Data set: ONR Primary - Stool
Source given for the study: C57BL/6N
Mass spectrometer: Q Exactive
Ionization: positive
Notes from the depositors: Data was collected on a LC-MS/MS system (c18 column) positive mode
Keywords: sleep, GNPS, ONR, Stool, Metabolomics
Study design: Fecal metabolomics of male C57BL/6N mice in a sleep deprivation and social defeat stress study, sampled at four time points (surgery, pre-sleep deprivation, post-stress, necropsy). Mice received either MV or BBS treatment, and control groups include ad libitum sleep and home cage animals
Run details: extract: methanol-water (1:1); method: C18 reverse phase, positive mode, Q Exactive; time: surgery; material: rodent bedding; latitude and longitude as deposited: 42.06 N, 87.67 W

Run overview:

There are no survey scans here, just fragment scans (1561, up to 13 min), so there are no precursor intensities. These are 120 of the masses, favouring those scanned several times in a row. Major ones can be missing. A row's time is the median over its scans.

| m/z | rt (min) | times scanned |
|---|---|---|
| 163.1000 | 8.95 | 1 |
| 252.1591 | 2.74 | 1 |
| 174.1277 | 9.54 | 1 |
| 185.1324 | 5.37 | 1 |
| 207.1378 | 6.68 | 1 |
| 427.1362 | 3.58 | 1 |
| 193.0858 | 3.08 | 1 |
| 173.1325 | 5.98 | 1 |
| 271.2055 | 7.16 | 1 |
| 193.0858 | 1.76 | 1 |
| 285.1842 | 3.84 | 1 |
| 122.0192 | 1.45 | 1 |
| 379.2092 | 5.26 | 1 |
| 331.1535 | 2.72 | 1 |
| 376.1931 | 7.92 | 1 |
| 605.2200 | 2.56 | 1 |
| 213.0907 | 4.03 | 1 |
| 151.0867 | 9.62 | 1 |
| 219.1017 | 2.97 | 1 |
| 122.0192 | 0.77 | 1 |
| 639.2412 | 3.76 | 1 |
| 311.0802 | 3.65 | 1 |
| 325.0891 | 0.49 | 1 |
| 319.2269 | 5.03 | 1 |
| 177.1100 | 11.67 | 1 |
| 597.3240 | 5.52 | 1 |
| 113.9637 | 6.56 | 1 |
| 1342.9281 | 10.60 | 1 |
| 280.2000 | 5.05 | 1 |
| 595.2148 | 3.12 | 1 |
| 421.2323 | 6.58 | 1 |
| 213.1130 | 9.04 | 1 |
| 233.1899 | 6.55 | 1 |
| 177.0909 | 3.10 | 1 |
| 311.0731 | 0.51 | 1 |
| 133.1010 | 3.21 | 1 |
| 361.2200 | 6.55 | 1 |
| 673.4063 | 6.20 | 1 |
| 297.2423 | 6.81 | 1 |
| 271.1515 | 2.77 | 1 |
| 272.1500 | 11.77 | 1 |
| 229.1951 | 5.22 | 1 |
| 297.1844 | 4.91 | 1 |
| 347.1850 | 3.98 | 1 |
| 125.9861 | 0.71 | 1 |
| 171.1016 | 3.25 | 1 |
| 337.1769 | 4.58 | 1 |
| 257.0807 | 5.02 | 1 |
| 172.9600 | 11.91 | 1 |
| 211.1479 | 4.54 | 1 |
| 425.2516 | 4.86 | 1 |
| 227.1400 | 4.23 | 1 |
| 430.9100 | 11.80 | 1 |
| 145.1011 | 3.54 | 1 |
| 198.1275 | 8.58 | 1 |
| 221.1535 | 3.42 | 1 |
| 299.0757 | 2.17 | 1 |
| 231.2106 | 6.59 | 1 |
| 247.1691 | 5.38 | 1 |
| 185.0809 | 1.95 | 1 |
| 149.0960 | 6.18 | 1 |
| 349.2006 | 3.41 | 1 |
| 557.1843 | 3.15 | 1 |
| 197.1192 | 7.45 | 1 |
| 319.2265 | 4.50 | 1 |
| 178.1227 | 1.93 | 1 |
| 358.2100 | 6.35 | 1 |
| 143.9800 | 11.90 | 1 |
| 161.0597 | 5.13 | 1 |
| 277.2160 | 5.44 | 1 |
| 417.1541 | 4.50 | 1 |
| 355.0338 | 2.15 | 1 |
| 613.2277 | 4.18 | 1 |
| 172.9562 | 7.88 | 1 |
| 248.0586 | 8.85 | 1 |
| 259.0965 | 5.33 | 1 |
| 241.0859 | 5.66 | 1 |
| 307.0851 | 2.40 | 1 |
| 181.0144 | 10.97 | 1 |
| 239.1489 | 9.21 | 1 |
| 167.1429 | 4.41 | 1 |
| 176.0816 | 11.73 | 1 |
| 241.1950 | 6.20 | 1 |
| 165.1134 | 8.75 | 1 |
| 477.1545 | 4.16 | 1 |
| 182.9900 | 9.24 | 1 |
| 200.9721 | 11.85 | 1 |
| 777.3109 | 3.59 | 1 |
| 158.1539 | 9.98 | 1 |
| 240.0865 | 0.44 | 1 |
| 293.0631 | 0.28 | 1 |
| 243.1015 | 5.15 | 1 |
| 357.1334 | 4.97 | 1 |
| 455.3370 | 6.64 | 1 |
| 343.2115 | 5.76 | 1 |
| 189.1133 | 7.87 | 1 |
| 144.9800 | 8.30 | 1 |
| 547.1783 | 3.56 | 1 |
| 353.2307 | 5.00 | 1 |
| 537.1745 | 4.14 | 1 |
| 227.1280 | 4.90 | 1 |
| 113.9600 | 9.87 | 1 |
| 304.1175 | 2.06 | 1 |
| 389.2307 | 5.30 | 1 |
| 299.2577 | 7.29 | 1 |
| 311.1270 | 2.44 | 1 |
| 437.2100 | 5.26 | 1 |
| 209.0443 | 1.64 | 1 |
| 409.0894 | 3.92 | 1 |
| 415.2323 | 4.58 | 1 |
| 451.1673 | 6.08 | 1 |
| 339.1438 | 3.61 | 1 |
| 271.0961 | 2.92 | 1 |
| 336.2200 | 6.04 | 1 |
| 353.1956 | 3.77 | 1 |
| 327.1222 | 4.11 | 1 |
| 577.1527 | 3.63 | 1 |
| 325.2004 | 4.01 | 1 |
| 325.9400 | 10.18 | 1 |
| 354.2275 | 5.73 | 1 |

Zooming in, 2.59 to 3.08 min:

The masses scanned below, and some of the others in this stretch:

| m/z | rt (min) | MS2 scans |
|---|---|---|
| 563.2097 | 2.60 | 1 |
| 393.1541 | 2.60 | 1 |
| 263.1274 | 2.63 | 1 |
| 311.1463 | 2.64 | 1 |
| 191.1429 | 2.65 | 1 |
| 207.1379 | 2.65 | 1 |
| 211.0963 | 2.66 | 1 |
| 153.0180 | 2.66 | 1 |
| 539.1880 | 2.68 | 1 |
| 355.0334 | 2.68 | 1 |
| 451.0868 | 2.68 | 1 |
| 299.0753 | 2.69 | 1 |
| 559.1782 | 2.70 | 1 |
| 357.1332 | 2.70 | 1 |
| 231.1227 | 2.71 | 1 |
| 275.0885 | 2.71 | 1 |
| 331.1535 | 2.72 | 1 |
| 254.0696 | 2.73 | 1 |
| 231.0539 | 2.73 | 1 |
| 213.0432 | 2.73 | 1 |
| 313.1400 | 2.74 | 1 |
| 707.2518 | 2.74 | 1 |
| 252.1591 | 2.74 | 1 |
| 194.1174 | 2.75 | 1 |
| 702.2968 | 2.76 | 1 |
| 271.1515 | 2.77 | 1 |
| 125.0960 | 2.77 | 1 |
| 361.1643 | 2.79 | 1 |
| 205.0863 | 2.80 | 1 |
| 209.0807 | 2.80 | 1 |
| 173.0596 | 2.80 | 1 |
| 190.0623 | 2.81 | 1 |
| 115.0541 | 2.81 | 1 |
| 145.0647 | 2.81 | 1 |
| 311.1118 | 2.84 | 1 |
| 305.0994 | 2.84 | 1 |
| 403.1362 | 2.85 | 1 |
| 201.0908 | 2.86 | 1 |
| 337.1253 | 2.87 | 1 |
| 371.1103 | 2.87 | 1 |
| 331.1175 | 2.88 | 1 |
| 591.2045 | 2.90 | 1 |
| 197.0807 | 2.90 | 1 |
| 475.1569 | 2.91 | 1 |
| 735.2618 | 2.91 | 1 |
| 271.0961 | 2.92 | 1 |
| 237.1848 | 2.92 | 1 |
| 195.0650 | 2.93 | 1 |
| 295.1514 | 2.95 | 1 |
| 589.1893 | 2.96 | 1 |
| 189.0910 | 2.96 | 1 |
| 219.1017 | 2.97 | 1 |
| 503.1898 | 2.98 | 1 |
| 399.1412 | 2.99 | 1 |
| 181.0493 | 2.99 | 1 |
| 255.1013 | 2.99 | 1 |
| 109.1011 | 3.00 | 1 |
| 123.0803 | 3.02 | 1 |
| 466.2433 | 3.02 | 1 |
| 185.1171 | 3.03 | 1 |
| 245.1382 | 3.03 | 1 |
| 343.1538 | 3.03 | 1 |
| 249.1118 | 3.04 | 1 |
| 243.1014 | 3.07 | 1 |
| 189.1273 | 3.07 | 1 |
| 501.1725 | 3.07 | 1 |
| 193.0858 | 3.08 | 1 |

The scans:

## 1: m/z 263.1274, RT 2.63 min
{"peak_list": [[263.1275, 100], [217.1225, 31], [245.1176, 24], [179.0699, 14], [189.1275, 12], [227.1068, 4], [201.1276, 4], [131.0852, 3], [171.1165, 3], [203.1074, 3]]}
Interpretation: Level 3: related to the [M+H]+ ion of 8,9-epoxy-14-oxo-germacra-1,10E,4,5Z,7,11-trienolide, C=C1C(=O)OC2C=C(C)CCC=C(C=O)C3OC3C12, with +H2 (+2.0157 Da). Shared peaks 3, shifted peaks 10. So [M+H]+ of C15H18O4. The formula is firmer than the structure.
Peak assignments: m/z 131.0852 C10H11+; m/z 171.1165 C13H15+ (loss of C2H4O4); m/z 189.1275 C13H17O+ (loss of C2H2O3); m/z 201.1276 C14H17O+ (loss of CH2O3); m/z 217.1225 C14H17O2+ (loss of CH2O2); m/z 227.1068 C15H15O2+ (loss of 2 H2O); m/z 245.1176 C15H17O3+ (loss of H2O); m/z 263.1275 C15H19O4+ (precursor)

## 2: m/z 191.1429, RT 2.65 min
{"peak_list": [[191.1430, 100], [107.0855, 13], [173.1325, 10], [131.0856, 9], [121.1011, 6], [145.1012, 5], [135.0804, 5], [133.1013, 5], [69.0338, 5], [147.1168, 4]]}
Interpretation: Ion formula C13H19O+; adduct and structure open. (p = 1.00).
Peak assignments: m/z 69.0338 C4H5O+; m/z 107.0855 C8H11+ (loss of C5H8O); m/z 121.1011 C9H13+ (loss of C4H6O); m/z 131.0856 C10H11+ (loss of C3H8O); m/z 133.1013 C10H13+ (loss of C3H6O); m/z 135.0804 C9H11O+ (loss of C4H8); m/z 145.1012 C11H13+ (loss of C2H6O); m/z 147.1168 C11H15+ (loss of C2H4O); m/z 173.1325 C13H17+ (loss of H2O); m/z 191.1430 C13H19O+ (precursor)

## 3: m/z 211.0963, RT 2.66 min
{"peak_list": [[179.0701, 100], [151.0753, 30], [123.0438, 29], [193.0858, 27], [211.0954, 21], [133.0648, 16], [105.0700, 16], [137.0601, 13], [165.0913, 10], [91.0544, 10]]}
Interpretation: Ion formula C11H15O4+; adduct and structure open. (p = 1.00).
Peak assignments: m/z 91.0544 C7H7+; m/z 105.0700 C8H9+; m/z 123.0438 C7H7O2+ (loss of C4H8O2); m/z 133.0648 C9H9O+ (loss of C2H6O3); m/z 137.0601 C8H9O2+ (loss of C3H6O2); m/z 151.0753 C9H11O2+ (loss of C2H4O2); m/z 165.0913 C10H13O2+ (loss of CH2O2); m/z 179.0701 C10H11O3+ (loss of CH4O); m/z 193.0858 C11H13O3+ (loss of H2O); m/z 211.0954 C11H15O4+ (precursor)

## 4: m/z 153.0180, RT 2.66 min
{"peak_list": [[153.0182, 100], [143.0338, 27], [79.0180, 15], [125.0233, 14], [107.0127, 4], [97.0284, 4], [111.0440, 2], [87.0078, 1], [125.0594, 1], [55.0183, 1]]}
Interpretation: Ion formula C7H5O4+; adduct and structure open. (p = 1.00). Likely class: Benzene and substituted derivatives.
Peak assignments: m/z 55.0183 C3H3O+ (loss of C4H2O3); m/z 79.0180 C5H3O+ (loss of C2H2O3); m/z 87.0078 C3H3O3+ (loss of C4H2O); m/z 97.0284 C5H5O2+ (loss of C2O2); m/z 125.0233 C6H5O3+ (loss of CO); m/z 153.0182 C7H5O4+ (precursor)

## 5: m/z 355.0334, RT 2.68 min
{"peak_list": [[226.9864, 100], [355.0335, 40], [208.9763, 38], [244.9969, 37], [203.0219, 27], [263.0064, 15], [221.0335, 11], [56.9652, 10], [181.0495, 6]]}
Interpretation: Reads as metal adduct ion. (p = 0.71)

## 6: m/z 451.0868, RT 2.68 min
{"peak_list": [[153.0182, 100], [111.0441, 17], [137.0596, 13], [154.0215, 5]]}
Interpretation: Ion formula C20H19O12+; adduct and structure open. (p = 1.00). Likely class: Benzene and substituted derivatives.
Peak assignments: m/z 111.0441 C6H7O2+; m/z 137.0596 C8H9O2+; m/z 153.0182 C7H5O4+

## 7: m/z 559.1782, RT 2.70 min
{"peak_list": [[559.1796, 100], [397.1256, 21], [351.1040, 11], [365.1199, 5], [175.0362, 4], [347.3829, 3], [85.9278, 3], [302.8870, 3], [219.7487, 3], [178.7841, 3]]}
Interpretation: Ion formula C26H32NaO12+; adduct and structure open. (p = 0.90).
Peak assignments: m/z 175.0362 C8H8NaO3+; m/z 351.1040 C15H20NaO8+; m/z 365.1199 C16H22NaO8+; m/z 397.1256 C20H22NaO7+; m/z 559.1796 C26H32NaO12+ (precursor)

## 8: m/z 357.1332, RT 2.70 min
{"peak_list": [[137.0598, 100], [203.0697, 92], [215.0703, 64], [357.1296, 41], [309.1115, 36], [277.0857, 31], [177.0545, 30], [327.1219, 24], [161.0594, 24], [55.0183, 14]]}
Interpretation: Ion formula C20H21O6+; adduct and structure open. (p = 1.00).
Peak assignments: m/z 55.0183 C3H3O+; m/z 137.0598 C8H9O2+; m/z 161.0594 C10H9O2+; m/z 177.0545 C10H9O3+; m/z 203.0697 C12H11O3+; m/z 215.0703 C13H11O3+; m/z 277.0857 C18H13O3+; m/z 309.1115 C19H17O4+ (loss of CH4O2); m/z 327.1219 C19H19O5+ (loss of CH2O); m/z 357.1296 C20H21O6+ (precursor)
Chance of each structure: Balanophonin, COc1cc(C2Oc3c(OC)cc(C=CC=O)cc3C2CO)ccc1O as [M+H]+: 0.17; Erythro-Guaiacylglycerol-beta-coniferyl aldehyde ether, COc1cc(C(O)C(CO)Oc2ccc(C=CC=O)cc2OC)ccc1O as [M+H-H2O]+: 0.04; Pluviatilol, COc1cc(C2OCC3C(c4ccc5c(c4)OCO5)OCC23)ccc1O as [M+H]+: 0.03; something else: 0.76

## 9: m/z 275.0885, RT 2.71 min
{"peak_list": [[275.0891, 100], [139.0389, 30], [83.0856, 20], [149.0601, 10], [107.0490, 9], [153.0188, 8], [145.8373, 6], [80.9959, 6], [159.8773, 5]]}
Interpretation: Best ion formula, uncertain: C13H16NaO5+. Another ion of the same compound would help confirm this. (p = 0.81).
Peak assignments: m/z 83.0856 C6H11+; m/z 107.0490 C7H7O+; m/z 139.0389 C7H7O3+; m/z 149.0601 C9H9O2+; m/z 153.0188 C7H5O4+; m/z 275.0891 C13H16NaO5+ (precursor)

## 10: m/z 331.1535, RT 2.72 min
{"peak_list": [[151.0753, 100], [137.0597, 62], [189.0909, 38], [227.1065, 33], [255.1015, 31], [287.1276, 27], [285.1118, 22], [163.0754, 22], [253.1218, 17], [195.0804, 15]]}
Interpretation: Ion formula C19H23O5+; adduct and structure open. (p = 1.00).
Peak assignments: m/z 137.0597 C8H9O2+; m/z 151.0753 C9H11O2+; m/z 163.0754 C10H11O2+; m/z 189.0909 C12H13O2+; m/z 195.0804 C14H11O+; m/z 227.1065 C15H15O2+; m/z 253.1218 C17H17O2+ (loss of C2H6O3); m/z 255.1015 C16H15O3+ (loss of C3H8O2); m/z 285.1118 C17H17O4+ (loss of C2H6O); m/z 287.1276 C17H19O4+ (loss of C2H4O)

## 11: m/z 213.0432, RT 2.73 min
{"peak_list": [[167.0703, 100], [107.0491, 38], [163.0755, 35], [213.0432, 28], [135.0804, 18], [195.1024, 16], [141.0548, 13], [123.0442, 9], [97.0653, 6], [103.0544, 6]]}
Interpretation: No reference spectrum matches. No confident formula. Low-mass fragments fit 123.0442 C7H7O2+, 107.0491 C7H7O+, 103.0544 C8H7+, 97.0653 C6H9O+.

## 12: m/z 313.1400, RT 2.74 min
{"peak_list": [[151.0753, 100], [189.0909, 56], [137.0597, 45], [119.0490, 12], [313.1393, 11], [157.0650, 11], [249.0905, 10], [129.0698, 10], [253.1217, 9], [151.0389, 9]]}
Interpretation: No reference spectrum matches. No confident formula. Low-mass fragments fit 137.0597 C8H9O2+, 129.0698 C10H9+.

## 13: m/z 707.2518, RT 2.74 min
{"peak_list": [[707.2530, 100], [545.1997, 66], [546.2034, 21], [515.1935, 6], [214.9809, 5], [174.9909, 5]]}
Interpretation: C32H44NaO16+; most likely C32H44O16 as [M+Na]+. No structure assigned. (p = 0.88).
Peak assignments: m/z 515.1935 C18H36NaO15+; m/z 545.1997 C26H34NaO11+; m/z 707.2530 C32H44NaO16+ (precursor)
Chance of each structure for C32H44O16 [M+Na]+: Clemastanin B, COc1cc(CC2COC(c3ccc(OC4OC(CO)C(O)C(O)C4O)c(OC)c3)C2CO)ccc1OC1OC(CO)C(O)C(O)C1O: 0.38; something else: 0.62

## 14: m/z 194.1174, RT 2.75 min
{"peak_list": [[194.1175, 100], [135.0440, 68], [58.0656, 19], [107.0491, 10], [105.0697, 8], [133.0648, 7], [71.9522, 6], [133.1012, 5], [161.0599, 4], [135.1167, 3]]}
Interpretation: Ion formula C11H16NO2+; adduct and structure open. (p = 1.00).
Peak assignments: m/z 58.0656 C3H8N+; m/z 105.0697 C8H9+ (loss of C3H7NO2); m/z 107.0491 C7H7O+ (loss of C4H9NO); m/z 133.0648 C9H9O+ (loss of C2H7NO); m/z 133.1012 C10H13+ (loss of CH3NO2); m/z 135.0440 C8H7O2+ (loss of C3H9N); m/z 135.1167 C10H15+ (loss of CHNO2); m/z 194.1175 C11H16NO2+ (precursor)

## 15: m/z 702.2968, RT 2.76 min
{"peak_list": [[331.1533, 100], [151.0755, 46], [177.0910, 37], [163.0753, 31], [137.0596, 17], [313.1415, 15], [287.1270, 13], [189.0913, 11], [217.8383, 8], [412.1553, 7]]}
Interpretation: Elutes with scan 13, and together they fit one molecule, C32H44O16, as [M+Na]+ there and [M+NH4]+ here. The ion is then C32H48NO16+.
Peak assignments: m/z 137.0596 C8H9O2+; m/z 151.0755 C9H11O2+; m/z 163.0753 C10H11O2+; m/z 177.0910 C11H13O2+; m/z 189.0913 C12H13O2+; m/z 287.1270 C17H19O4+; m/z 331.1533 C19H23O5+

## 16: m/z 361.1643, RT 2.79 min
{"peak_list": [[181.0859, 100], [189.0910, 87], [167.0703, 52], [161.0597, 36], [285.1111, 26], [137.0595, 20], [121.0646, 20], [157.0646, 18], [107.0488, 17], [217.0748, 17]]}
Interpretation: Ion formula C20H25O6+; adduct and structure open. (p = 1.00).
Peak assignments: m/z 107.0488 C7H7O+; m/z 121.0646 C8H9O+; m/z 137.0595 C8H9O2+; m/z 157.0646 C11H9O+; m/z 161.0597 C10H9O2+; m/z 167.0703 C9H11O3+; m/z 181.0859 C10H13O3+; m/z 189.0910 C12H13O2+

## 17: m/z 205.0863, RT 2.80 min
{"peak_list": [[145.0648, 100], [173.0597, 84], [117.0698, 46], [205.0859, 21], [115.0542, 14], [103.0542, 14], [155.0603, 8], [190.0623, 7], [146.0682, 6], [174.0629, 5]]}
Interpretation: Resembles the [M+H-H2O]+ spectrum of Sinapyl alcohol (COc1cc(C=CCO)cc(OC)c1O, m/z 193.0859); the precursor differs by +C. 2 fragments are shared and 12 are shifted. That gives C12H13O3+.
Peak assignments: m/z 103.0542 C8H7+; m/z 115.0542 C9H7+ (loss of C3H6O3); m/z 117.0698 C9H9+ (loss of C3H4O3); m/z 145.0648 C10H9O+ (loss of C2H4O2); m/z 173.0597 C11H9O2+ (loss of CH4O); m/z 205.0859 C12H13O3+ (precursor)

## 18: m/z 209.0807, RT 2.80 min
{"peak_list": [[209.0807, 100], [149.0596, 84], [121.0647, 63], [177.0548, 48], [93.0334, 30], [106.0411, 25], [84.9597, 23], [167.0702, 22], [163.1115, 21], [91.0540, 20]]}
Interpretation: Ion formula C11H13O4+; adduct and structure open. (p = 1.00).
Peak assignments: m/z 91.0540 C7H7+; m/z 93.0334 C6H5O+; m/z 106.0411 C7H6O+•; m/z 121.0647 C8H9O+ (loss of C3H4O3); m/z 149.0596 C9H9O2+ (loss of C2H4O2); m/z 167.0702 C9H11O3+ (loss of C2H2O); m/z 177.0548 C10H9O3+ (loss of CH4O); m/z 209.0807 C11H13O4+ (precursor)

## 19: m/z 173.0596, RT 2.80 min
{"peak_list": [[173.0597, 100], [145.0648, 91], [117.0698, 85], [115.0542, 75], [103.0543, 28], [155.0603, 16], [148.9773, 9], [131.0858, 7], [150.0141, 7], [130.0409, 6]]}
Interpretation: Ion formula C11H9O2+; adduct and structure open. (p = 1.00).
Peak assignments: m/z 103.0543 C8H7+ (loss of C3H2O2); m/z 115.0542 C9H7+ (loss of C2H2O2); m/z 117.0698 C9H9+ (loss of C2O2); m/z 145.0648 C10H9O+ (loss of CO); m/z 173.0597 C11H9O2+ (precursor)
Chance of each structure for C11H8O2 [M+H]+: Menadione, CC1=CC(=O)c2ccccc2C1=O: 0.14; 8-methylnaphthalene-1,2-dione, Cc1cccc2c1C(=O)C(=O)C=C2: 0.05; 6-methylnaphthalene-1,2-dione, Cc1ccc2c(c1)C=CC(=O)C2=O: 0.03; something else: 0.78

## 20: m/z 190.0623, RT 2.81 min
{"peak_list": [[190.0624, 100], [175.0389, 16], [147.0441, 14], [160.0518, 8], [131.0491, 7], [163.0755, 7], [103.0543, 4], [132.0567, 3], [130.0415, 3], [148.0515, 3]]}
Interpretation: Likely calcium adduct ion: CaC5H14N2O3+. (p = 0.51)

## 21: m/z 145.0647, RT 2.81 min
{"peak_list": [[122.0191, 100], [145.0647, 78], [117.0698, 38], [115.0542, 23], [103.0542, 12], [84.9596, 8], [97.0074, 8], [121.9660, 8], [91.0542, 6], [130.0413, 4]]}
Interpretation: Ion formula C10H9O+; adduct and structure open.

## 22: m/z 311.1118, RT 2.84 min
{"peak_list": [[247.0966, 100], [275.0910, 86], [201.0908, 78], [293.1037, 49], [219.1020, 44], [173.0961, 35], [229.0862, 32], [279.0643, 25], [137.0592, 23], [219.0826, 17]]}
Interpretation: Ion formula C15H19O7+; adduct and structure open. (p = 0.93).
Peak assignments: m/z 137.0592 C8H9O2+; m/z 173.0961 C12H13O+; m/z 201.0908 C13H13O2+; m/z 219.1020 C13H15O3+ (loss of C2H4O4); m/z 229.0862 C14H13O3+; m/z 247.0966 C14H15O4+ (loss of CH2O2 + H2O); m/z 275.0910 C15H15O5+ (loss of 2 H2O)

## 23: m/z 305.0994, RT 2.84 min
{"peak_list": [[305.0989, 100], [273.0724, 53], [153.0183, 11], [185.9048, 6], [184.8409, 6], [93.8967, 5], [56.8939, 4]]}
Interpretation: Best ion formula, uncertain: C14H18NaO6+. (p = 0.78).
Peak assignments: m/z 153.0183 C7H5O4+; m/z 273.0724 C13H14NaO5+ (loss of CH4O); m/z 305.0989 C14H18NaO6+ (precursor)

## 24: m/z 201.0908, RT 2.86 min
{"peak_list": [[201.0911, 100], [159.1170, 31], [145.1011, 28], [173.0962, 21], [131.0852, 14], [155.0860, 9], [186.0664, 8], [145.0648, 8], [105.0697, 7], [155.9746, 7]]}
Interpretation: Ion formula C13H13O2+; adduct and structure open. (p = 1.00).
Peak assignments: m/z 105.0697 C8H9+ (loss of C5H4O2); m/z 131.0852 C10H11+ (loss of C3H2O2); m/z 145.0648 C10H9O+ (loss of C3H4O); m/z 145.1011 C11H13+ (loss of C2O2); m/z 155.0860 C12H11+ (loss of CH2O2); m/z 173.0962 C12H13O+ (loss of CO); m/z 201.0911 C13H13O2+ (precursor)
Chance of each structure for C13H14O3 [M+H-H2O]+: Eupatoriochromene, CC(=O)c1cc2c(cc1O)OC(C)(C)C=C2: 0.10; something else: 0.90

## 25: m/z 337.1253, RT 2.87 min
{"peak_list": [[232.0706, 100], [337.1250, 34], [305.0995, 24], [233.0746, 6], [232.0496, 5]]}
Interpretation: C15H22NaO7+; most likely C15H22O7 as [M+Na]+. No structure assigned. (p = 0.85).
Peak assignments: m/z 232.0706 C11H13NaO4+•; m/z 305.0995 C14H18NaO6+ (loss of CH4O); m/z 337.1250 C15H22NaO7+ (precursor)
Chance of each structure for C15H22O7 [M+Na]+: COc1cc(C=CCO)cc(OC)c1OC(CO)C(O)CO (in silico): 0.18; something else: 0.82

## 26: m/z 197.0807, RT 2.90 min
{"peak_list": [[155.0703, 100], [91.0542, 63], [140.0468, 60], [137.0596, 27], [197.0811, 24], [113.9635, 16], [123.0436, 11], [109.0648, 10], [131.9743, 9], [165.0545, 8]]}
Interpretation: Best ion formula, uncertain: C10H13O4+. This spectrum alone may not be enough to confirm it. (p = 0.82).
Peak assignments: m/z 91.0542 C7H7+; m/z 109.0648 C7H9O+ (loss of C3H4O3); m/z 123.0436 C7H7O2+ (loss of C3H6O2); m/z 137.0596 C8H9O2+ (loss of C2H4O2); m/z 140.0468 C7H8O3+•; m/z 155.0703 C8H11O3+ (loss of C2H2O); m/z 165.0545 C9H9O3+ (loss of CH4O); m/z 197.0811 C10H13O4+ (precursor)
Chance of each structure for C10H12O4 [M+H]+: 3',5'-Dimethoxy-4'-hydroxyacetophenone, COc1cc(C(C)=O)cc(OC)c1O: 0.40; something else: 0.60

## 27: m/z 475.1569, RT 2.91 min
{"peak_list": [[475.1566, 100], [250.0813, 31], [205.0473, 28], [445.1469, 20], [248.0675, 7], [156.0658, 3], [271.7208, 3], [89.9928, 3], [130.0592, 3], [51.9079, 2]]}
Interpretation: C22H28NaO10+; most likely C22H28O10 as [M+Na]+. No structure assigned. (p = 0.96).
Peak assignments: m/z 205.0473 C9H10NaO4+; m/z 248.0675 C13H12O5+•; m/z 250.0813 C11H15NaO5+•; m/z 445.1469 C21H26NaO9+ (loss of CH2O); m/z 475.1566 C22H28NaO10+ (precursor)

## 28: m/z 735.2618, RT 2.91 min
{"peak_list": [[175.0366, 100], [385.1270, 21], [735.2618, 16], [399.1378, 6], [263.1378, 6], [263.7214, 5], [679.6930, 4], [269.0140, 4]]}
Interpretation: Best ion formula, uncertain: C37H44NaO14+. (p = 0.66).
Peak assignments: m/z 175.0366 C8H8NaO3+; m/z 269.0140 C7H9O11+; m/z 399.1378 C29H19O2+; m/z 735.2618 C37H44NaO14+ (precursor)
Chance of each structure for C37H44O14 [M+Na]+: COc1cc(C(O)C(CO)Oc2ccc(C(O)C(CO)Oc3ccc(C(O)C(CO)c4ccc(O)c(OC)c4)cc3OC)cc2OC)ccc1O: 0.13; something else: 0.87

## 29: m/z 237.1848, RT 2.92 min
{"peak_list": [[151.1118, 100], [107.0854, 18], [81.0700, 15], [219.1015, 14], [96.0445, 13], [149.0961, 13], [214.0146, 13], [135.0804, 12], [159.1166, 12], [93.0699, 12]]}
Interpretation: Ion formula C15H25O2+; adduct and structure open. (p = 1.00).
Peak assignments: m/z 81.0700 C6H9+; m/z 93.0699 C7H9+; m/z 107.0854 C8H11+; m/z 135.0804 C9H11O+; m/z 149.0961 C10H13O+ (loss of C5H12O); m/z 151.1118 C10H15O+ (loss of C5H10O); m/z 159.1166 C12H15+

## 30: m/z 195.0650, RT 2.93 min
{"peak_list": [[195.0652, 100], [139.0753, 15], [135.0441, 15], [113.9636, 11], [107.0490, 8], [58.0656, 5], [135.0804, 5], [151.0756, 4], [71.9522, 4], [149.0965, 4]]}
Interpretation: Ion formula C10H11O4+; adduct and structure open. (p = 0.99).
Peak assignments: m/z 107.0490 C7H7O+ (loss of C3H4O3); m/z 135.0441 C8H7O2+ (loss of C2H4O2); m/z 139.0753 C8H11O2+ (loss of C2O2); m/z 151.0756 C9H11O2+ (loss of CO2); m/z 195.0652 C10H11O4+ (precursor)

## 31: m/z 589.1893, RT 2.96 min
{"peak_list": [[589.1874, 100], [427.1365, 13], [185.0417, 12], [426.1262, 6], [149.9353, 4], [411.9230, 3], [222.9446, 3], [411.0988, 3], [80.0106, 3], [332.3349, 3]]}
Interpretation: Best ion formula, uncertain: C27H34NaO13+.

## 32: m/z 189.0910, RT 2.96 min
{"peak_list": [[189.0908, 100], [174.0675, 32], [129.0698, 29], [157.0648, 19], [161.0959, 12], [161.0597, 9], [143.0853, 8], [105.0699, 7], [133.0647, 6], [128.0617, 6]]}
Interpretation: Ion formula C12H13O2+; adduct and structure open. (p = 1.00).
Peak assignments: m/z 105.0699 C8H9+ (loss of C4H4O2); m/z 128.0617 C10H8+•; m/z 129.0698 C10H9+ (loss of C2H4O2); m/z 133.0647 C9H9O+ (loss of C3H4O); m/z 143.0853 C11H11+ (loss of CH2O2); m/z 157.0648 C11H9O+ (loss of CH4O); m/z 161.0597 C10H9O2+ (loss of C2H4); m/z 161.0959 C11H13O+ (loss of CO); m/z 174.0675 C11H10O2+•; m/z 189.0908 C12H13O2+ (precursor)

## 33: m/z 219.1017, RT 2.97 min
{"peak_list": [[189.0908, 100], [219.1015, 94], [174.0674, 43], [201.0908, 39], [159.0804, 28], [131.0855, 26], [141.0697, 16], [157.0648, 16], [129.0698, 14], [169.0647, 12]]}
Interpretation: Ion formula C13H15O3+; adduct and structure open. (p = 1.00).
Peak assignments: m/z 129.0698 C10H9+ (loss of C3H6O3); m/z 131.0855 C10H11+ (loss of C3H4O3); m/z 141.0697 C11H9+ (loss of C2H6O3); m/z 157.0648 C11H9O+ (loss of C2H6O2); m/z 159.0804 C11H11O+ (loss of C2H4O2); m/z 169.0647 C12H9O+; m/z 174.0674 C11H10O2+•; m/z 189.0908 C12H13O2+ (loss of CH2O); m/z 201.0908 C13H13O2+ (loss of H2O); m/z 219.1015 C13H15O3+ (precursor)

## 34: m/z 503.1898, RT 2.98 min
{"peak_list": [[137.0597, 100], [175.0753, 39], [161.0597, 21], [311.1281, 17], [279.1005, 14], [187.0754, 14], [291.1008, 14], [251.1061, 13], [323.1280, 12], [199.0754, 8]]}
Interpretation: Ion formula C26H31O10+; adduct and structure open. (p = 1.00).
Peak assignments: m/z 137.0597 C8H9O2+; m/z 161.0597 C10H9O2+; m/z 175.0753 C11H11O2+; m/z 187.0754 C12H11O2+; m/z 199.0754 C13H11O2+; m/z 251.1061 C17H15O2+; m/z 291.1008 C19H15O3+; m/z 311.1281 C19H19O4+; m/z 323.1280 C20H19O4+

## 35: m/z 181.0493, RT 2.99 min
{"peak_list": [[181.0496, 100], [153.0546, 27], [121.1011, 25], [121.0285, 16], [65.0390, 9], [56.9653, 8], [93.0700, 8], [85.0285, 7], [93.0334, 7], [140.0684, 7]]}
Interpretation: Ion formula C9H9O4+; adduct and structure open. (p = 1.00).
Peak assignments: m/z 65.0390 C5H5+; m/z 85.0285 C4H5O2+ (loss of C5H4O2); m/z 93.0334 C6H5O+ (loss of C3H4O3); m/z 93.0700 C7H9+ (loss of C2O4); m/z 121.0285 C7H5O2+ (loss of C2H4O2); m/z 153.0546 C8H9O3+ (loss of CO); m/z 181.0496 C9H9O4+ (precursor)
Chance of each structure for C9H10O5 [M+H-H2O]+: Syringic acid, COc1cc(C(=O)O)cc(OC)c1O: 0.20; something else: 0.80

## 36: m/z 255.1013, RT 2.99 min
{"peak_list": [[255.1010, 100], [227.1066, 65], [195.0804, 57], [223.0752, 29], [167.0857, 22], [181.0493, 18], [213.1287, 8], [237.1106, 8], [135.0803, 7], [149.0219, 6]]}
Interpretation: Ion formula C16H15O3+; adduct and structure open. (p = 1.00).
Peak assignments: m/z 135.0803 C9H11O+; m/z 167.0857 C13H11+ (loss of C3H4O3); m/z 195.0804 C14H11O+ (loss of C2H4O2); m/z 223.0752 C15H11O2+ (loss of CH4O); m/z 227.1066 C15H15O2+ (loss of CO); m/z 255.1010 C16H15O3+ (precursor)

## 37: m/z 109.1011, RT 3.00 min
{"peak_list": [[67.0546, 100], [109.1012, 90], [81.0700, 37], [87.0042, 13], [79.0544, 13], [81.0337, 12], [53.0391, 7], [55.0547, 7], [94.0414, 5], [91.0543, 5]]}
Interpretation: Ion formula C8H13+; adduct and structure open. (p = 1.00).
Peak assignments: m/z 53.0391 C4H5+ (loss of C4H8); m/z 55.0547 C4H7+ (loss of C4H6); m/z 67.0546 C5H7+ (loss of C3H6); m/z 79.0544 C6H7+ (loss of C2H6); m/z 81.0700 C6H9+ (loss of C2H4); m/z 109.1012 C8H13+ (precursor)

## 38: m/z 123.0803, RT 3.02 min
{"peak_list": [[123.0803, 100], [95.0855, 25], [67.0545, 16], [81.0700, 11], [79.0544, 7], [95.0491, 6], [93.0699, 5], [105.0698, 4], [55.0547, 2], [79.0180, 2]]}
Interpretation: Ion formula C8H11O+; adduct and structure open. (p = 1.00).
Peak assignments: m/z 55.0547 C4H7+ (loss of C4H4O); m/z 67.0545 C5H7+ (loss of C3H4O); m/z 79.0180 C5H3O+ (loss of C3H8); m/z 79.0544 C6H7+ (loss of C2H4O); m/z 81.0700 C6H9+ (loss of C2H2O); m/z 93.0699 C7H9+ (loss of CH2O); m/z 95.0491 C6H7O+ (loss of C2H4); m/z 95.0855 C7H11+ (loss of CO); m/z 105.0698 C8H9+ (loss of H2O); m/z 123.0803 C8H11O+ (precursor)

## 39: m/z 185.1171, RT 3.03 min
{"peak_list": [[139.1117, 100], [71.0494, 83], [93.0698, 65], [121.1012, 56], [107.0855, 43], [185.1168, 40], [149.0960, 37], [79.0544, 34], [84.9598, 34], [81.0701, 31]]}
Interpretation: C10H17O3+; most likely C10H16O3 as [M+H]+. No structure assigned. (p = 0.74).
Peak assignments: m/z 71.0494 C4H7O+; m/z 79.0544 C6H7+; m/z 81.0701 C6H9+; m/z 93.0698 C7H9+ (loss of C3H8O3); m/z 107.0855 C8H11+ (loss of C2H6O3); m/z 121.1012 C9H13+ (loss of CH2O2 + H2O); m/z 139.1117 C9H15O+ (loss of CH2O2); m/z 149.0960 C10H13O+ (loss of 2 H2O); m/z 185.1168 C10H17O3+ (precursor)

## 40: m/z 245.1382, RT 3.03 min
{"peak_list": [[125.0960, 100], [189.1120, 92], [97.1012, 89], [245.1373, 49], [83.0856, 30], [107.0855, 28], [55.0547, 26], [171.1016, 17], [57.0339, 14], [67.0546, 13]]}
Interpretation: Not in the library, but it fragments like Diethyl 2-methyl-3-oxosuccinate (CCOC(=O)C(=O)C(C)C(=O)OCC) offset by +42.0470 = +C3H6. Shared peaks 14, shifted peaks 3. Ion C12H21O5+, neutral C12H20O5. The formula is firmer than the structure.
Peak assignments: m/z 55.0547 C4H7+; m/z 57.0339 C3H5O+; m/z 67.0546 C5H7+; m/z 83.0856 C6H11+; m/z 97.1012 C7H13+; m/z 107.0855 C8H11+; m/z 125.0960 C8H13O+; m/z 171.1016 C9H15O3+ (loss of C3H6O2); m/z 189.1120 C9H17O4+ (loss of C3H4O); m/z 245.1373 C12H21O5+ (precursor)

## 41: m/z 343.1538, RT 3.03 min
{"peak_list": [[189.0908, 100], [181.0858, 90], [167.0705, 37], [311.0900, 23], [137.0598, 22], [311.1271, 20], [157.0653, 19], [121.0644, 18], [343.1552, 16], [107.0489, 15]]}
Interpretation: Ion formula C20H23O5+; adduct and structure open. (p = 1.00).
Peak assignments: m/z 107.0489 C7H7O+; m/z 121.0644 C8H9O+; m/z 137.0598 C8H9O2+; m/z 157.0653 C11H9O+; m/z 167.0705 C9H11O3+; m/z 181.0858 C10H13O3+; m/z 189.0908 C12H13O2+; m/z 311.1271 C19H19O4+ (loss of CH4O); m/z 343.1552 C20H23O5+ (precursor)

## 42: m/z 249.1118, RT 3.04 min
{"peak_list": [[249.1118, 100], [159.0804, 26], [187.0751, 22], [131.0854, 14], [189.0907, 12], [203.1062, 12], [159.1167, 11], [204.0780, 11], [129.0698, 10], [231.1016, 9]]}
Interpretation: Ion formula C14H17O4+; adduct and structure open. (p = 1.00).
Peak assignments: m/z 129.0698 C10H9+; m/z 131.0854 C10H11+; m/z 159.0804 C11H11O+ (loss of C3H6O3); m/z 159.1167 C12H15+ (loss of C2H2O4); m/z 187.0751 C12H11O2+ (loss of C2H6O2); m/z 189.0907 C12H13O2+ (loss of C2H4O2); m/z 203.1062 C13H15O2+ (loss of CH2O2); m/z 204.0780 C12H12O3+•; m/z 231.1016 C14H15O3+ (loss of H2O); m/z 249.1118 C14H17O4+ (precursor)

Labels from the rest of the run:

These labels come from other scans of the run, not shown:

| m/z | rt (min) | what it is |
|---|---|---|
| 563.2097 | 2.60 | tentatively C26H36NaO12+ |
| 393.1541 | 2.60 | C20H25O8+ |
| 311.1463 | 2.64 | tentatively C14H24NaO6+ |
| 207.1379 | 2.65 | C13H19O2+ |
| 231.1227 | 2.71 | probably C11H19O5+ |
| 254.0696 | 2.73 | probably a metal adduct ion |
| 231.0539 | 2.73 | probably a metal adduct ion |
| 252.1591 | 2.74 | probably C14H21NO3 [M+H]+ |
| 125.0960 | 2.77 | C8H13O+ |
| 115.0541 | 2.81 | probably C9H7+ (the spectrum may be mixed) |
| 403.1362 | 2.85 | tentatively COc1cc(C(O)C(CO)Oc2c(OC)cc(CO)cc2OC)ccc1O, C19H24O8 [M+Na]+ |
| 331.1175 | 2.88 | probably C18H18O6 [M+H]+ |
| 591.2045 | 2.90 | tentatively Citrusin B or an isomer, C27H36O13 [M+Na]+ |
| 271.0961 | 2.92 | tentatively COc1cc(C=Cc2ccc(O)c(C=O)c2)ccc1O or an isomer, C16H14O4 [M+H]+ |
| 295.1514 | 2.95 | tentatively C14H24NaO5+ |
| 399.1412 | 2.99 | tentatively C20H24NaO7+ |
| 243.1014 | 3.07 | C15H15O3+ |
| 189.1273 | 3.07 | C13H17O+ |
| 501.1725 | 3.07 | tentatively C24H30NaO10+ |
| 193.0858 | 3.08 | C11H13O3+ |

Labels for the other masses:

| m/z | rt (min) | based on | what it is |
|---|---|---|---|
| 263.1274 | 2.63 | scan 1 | probably C15H18O4 [M+H]+ |
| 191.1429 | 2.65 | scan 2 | C13H19O+ |
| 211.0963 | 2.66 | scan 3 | C11H15O4+ |
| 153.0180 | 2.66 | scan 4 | C7H5O4+ |
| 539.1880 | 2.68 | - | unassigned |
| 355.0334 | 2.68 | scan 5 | probably a metal adduct ion |
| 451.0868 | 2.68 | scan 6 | C20H19O12+ |
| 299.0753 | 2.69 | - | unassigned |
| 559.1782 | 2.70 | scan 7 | C26H32NaO12+ |
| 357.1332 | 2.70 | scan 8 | C20H21O6+ |
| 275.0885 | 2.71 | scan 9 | tentatively C13H16NaO5+ |
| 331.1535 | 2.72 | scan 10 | C19H23O5+ |
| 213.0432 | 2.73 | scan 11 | unassigned |
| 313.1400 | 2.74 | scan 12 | unassigned |
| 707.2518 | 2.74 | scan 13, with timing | probably [M+Na]+ of the molecule that gives 702.2968 (C32H44O16) |
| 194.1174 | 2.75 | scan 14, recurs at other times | C11H16NO2+ (perhaps background, or a peak's tail) |
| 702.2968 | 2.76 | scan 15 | probably C32H44O16 [M+NH4]+ |
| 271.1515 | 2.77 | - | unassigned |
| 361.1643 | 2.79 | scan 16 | C20H25O6+ |
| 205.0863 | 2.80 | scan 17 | C12H13O3+ |
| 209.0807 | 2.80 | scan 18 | C11H13O4+ |
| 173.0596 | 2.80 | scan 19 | C11H9O2+ |
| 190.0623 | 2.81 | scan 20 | probably a calcium adduct ion |
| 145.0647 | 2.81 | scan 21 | probably C10H9O+ |
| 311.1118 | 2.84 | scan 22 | C15H19O7+ |
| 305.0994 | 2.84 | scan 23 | tentatively C14H18NaO6+ |
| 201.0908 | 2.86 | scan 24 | C13H13O2+ |
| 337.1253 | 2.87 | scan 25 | probably C15H22O7 [M+Na]+ |
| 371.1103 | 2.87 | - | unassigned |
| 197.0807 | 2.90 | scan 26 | tentatively C10H13O4+ |
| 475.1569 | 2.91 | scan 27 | probably C22H28O10 [M+Na]+ |
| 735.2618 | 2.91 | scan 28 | tentatively C37H44NaO14+ |
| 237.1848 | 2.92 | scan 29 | C15H25O2+ |
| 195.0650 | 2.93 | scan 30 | C10H11O4+ |
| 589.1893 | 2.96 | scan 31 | tentatively C27H34NaO13+ |
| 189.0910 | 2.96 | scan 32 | C12H13O2+ |
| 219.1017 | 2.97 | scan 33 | C13H15O3+ |
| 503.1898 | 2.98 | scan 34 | C26H31O10+ |
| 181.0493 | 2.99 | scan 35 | C9H9O4+ |
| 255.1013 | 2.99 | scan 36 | C16H15O3+ |
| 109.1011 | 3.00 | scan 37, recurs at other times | C8H13+ (perhaps background, or a peak's tail) |
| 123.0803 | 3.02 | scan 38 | C8H11O+ |
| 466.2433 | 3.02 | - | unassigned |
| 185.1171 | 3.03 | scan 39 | probably C10H16O3 [M+H]+ |
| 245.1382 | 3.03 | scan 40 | C12H21O5+ |
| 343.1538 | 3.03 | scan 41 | C20H23O5+ |
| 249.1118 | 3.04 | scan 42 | C14H17O4+ |

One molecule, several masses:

- At 2.76 min, 2 masses probably come from one molecule, C32H44O16: 702.2968 [M+NH4]+ and 707.2518 [M+Na]+.